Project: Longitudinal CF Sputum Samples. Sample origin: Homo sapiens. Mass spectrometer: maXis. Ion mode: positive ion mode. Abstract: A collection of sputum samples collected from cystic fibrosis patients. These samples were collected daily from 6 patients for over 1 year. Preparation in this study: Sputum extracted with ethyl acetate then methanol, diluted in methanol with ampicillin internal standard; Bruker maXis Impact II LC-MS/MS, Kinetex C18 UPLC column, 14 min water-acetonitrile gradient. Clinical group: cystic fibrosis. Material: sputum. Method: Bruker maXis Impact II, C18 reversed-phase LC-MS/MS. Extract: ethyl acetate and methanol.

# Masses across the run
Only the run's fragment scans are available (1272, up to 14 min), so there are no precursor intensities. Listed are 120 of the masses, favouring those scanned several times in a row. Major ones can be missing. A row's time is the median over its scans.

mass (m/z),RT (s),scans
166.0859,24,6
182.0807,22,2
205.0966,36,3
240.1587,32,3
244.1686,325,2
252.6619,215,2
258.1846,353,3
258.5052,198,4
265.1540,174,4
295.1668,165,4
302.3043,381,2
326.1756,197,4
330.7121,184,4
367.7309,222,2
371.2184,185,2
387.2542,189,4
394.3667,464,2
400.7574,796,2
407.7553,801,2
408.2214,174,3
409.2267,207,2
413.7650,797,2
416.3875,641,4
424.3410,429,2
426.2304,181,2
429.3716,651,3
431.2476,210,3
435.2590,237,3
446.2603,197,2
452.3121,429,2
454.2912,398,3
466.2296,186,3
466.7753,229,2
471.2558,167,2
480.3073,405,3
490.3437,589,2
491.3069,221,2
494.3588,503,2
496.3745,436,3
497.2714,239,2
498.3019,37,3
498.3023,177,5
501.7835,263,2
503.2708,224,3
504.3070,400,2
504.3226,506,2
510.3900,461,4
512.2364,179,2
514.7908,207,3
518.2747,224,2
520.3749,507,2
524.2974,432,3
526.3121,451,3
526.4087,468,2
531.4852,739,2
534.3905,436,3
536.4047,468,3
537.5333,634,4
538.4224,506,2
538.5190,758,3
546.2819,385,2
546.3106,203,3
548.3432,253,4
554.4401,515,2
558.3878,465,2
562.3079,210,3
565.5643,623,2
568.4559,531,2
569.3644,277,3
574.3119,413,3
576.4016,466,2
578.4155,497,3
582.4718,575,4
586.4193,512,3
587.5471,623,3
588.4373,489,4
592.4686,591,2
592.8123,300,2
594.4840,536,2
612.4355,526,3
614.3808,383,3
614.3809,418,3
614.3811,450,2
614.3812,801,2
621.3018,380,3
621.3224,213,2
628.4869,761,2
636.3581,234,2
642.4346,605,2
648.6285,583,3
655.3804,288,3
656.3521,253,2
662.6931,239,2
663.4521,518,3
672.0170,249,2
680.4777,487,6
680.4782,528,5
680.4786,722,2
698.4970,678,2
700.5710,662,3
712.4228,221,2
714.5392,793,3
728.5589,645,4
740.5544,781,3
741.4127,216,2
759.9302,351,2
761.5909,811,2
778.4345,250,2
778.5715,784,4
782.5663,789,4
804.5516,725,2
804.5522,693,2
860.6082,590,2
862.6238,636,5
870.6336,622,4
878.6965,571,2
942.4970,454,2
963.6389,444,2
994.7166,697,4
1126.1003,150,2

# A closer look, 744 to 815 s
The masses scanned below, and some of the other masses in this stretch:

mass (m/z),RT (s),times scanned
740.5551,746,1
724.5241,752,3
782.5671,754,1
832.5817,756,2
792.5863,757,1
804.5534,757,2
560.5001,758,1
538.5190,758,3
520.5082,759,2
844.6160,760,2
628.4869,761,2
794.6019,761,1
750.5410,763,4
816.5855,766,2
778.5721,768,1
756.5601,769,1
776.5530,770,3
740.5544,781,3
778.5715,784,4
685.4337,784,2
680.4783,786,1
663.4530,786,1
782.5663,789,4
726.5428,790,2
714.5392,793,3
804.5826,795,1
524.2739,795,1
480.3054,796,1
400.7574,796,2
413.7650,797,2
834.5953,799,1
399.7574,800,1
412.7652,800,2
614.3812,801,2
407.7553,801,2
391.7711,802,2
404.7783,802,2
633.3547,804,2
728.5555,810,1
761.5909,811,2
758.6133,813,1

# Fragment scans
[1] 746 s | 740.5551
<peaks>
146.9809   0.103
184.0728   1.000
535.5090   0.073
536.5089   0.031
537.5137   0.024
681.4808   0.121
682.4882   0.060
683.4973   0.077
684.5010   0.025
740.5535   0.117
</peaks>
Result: Composition C40H80NNaO7P+; not identified further.

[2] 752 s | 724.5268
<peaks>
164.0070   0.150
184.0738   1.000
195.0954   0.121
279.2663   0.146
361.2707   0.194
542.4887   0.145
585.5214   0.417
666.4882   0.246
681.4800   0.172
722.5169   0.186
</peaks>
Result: Tentative composition C41H75NO7P+.

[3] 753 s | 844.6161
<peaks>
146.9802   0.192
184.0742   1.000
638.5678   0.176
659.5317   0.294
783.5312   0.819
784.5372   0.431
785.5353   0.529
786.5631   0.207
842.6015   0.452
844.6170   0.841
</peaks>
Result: Tentative composition C50H87NO7P+. This scan alone may not settle the call.

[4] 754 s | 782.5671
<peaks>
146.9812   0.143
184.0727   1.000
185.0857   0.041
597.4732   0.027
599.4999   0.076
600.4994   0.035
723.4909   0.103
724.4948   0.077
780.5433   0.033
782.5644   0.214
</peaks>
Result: Composition C42H82NNaO8P+; not identified further. Class: Glycerophospholipids.

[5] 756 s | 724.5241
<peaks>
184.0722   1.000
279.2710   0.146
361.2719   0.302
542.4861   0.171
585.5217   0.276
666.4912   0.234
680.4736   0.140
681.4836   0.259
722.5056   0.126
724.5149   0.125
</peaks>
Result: Tentative composition C41H75NO7P+.

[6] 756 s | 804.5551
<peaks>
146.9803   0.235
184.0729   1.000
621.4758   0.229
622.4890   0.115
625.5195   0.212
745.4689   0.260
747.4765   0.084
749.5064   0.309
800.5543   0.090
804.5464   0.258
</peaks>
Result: C46H79NO8P+; most likely C46H78NO8P as [M+H]+. No structure assigned. This scan alone may not settle the call.

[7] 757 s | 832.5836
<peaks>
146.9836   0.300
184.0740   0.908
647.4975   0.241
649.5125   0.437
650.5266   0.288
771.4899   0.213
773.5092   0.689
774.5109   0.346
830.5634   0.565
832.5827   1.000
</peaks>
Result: Neutral losses: C3H9N to 773.5092. Composition C48H83NO8P+; not identified further. This scan alone may not settle the call.

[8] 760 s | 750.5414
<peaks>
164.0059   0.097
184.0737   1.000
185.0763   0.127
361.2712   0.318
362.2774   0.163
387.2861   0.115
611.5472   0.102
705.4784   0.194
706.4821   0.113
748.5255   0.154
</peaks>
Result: C43H77NO7P+; most likely C43H76NO7P as [M+H]+. No structure assigned.

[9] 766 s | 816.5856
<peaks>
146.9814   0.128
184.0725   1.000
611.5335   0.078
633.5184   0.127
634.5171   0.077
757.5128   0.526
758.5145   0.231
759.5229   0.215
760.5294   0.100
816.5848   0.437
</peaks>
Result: Neutral losses: C3H9N to 757.5128. Tentative composition C46H84NNaO7P+. Class: Glycerophospholipids.

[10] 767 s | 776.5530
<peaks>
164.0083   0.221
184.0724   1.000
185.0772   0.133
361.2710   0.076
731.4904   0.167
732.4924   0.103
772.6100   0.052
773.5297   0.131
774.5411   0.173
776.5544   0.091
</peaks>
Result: Tentative composition C45H79NO7P+.

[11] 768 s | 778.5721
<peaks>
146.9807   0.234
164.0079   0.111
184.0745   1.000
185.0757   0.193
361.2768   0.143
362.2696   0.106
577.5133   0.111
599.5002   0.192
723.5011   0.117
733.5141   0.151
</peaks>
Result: Neutral losses: C2H7N to 733.5141. Tentative composition C45H81NO7P+.

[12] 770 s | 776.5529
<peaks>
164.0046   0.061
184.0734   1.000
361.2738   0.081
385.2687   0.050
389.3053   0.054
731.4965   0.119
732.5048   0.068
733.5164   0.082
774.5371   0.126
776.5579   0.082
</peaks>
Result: Neutral losses: C2H7N to 731.4965. Tentative composition C45H79NO7P+.

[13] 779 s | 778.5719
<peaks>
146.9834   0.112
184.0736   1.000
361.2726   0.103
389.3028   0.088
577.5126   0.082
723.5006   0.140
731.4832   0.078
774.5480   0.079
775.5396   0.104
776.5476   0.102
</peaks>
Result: Tentative composition C45H81NO7P+. Class: Glycerophospholipids.

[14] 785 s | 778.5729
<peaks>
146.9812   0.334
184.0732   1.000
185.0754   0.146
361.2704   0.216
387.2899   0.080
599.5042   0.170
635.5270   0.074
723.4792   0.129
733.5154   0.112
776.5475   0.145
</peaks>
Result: Neutral losses: C2H7N to 733.5154. Tentative composition C45H81NO7P+. Class: Glycerophospholipids.

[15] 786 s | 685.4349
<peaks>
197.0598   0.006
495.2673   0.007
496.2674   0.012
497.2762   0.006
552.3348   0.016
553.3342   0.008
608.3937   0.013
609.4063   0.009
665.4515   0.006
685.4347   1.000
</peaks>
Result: Tentative composition C42H63NaO4P+. This ion alone may not settle the call.

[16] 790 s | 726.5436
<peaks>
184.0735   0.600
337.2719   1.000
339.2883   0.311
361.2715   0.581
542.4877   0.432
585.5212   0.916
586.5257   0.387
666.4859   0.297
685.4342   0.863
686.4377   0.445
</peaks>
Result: Composition C41H77NO7P+; not identified further. This scan alone may not settle the call.

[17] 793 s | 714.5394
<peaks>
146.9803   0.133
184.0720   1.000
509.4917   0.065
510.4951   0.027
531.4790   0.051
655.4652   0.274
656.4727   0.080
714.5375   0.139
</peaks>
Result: Neutral losses: C3H9N to 655.4652. Tentative composition C38H78NNaO7P+. This scan alone may not settle the call.

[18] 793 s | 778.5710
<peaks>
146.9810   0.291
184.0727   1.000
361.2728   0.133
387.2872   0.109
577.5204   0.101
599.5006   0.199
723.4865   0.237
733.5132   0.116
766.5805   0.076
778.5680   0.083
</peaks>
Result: Neutral losses: C2H7N to 733.5132. C45H81NO7P+; most likely C45H80NO7P as [M+H]+. No structure assigned.

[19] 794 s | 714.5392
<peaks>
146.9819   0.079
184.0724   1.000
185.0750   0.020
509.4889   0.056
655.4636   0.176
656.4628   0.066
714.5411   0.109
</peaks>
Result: Tentative composition C38H78NNaO7P+. This scan alone may not settle the call.

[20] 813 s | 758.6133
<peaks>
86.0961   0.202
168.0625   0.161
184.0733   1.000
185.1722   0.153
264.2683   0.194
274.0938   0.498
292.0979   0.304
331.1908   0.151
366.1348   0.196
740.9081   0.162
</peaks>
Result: Fragments with one fitting formula: 86.0961 C5H12N+. Formula: undetermined. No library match.

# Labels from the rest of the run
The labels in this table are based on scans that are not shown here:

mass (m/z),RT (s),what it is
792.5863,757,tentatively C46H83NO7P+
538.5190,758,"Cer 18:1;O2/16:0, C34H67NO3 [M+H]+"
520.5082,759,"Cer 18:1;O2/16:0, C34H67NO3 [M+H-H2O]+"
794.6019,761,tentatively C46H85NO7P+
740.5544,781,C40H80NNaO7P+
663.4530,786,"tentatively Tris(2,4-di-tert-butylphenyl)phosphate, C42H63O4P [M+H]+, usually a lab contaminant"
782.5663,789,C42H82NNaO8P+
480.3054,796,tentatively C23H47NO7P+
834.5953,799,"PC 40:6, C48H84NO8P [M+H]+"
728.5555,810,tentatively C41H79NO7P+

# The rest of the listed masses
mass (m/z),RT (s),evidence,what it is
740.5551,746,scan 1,C40H80NNaO7P+
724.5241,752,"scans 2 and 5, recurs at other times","tentatively C41H75NO7P+ (perhaps background, or a peak's tail)"
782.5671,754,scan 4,C42H82NNaO8P+
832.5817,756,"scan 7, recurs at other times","probably C48H83NO8P+ (perhaps background, or a peak's tail)"
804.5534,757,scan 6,probably C46H78NO8P [M+H]+
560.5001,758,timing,probably [M+Na]+ of the molecule that gives 538.5190 (Cer 18:1;O2/16:0)
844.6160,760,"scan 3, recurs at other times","tentatively C50H87NO7P+ (perhaps background, or a peak's tail)"
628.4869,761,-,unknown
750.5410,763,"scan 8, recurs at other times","probably C43H76NO7P [M+H]+ (perhaps background, or a peak's tail)"
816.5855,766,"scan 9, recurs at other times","tentatively C46H84NNaO7P+ (perhaps background, or a peak's tail)"
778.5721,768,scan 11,tentatively C45H81NO7P+
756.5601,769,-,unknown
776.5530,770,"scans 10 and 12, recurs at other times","tentatively C45H79NO7P+ (perhaps background, or a peak's tail)"
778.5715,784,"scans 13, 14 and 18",probably C45H80NO7P [M+H]+
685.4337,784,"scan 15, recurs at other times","tentatively C42H63NaO4P+ (perhaps background, or a peak's tail)"
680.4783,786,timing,"probably [M+NH4]+ of the molecule that gives 663.4530 (tentatively Tris(2,4-di-tert-butylphenyl)phosphate), usually a lab contaminant"
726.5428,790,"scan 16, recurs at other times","probably C41H77NO7P+ (perhaps background, or a peak's tail)"
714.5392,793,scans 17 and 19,tentatively C38H78NNaO7P+
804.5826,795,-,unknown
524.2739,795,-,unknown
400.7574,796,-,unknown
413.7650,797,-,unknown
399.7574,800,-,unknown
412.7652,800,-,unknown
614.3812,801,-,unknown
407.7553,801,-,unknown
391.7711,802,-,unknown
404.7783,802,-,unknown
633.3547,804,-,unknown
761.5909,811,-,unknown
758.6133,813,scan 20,unknown

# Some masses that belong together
- At 758 s, 2 masses probably come from one molecule, Cer 18:1;O2/16:0 (C34H67NO3): 538.5190 [M+H]+ and 560.5001 [M+Na]+.
- At 786 s, 2 masses probably come from one molecule, tentatively Tris(2,4-di-tert-butylphenyl)phosphate (C42H63O4P), usually a lab contaminant: 663.4530 [M+H]+ and 680.4783 [M+NH4]+.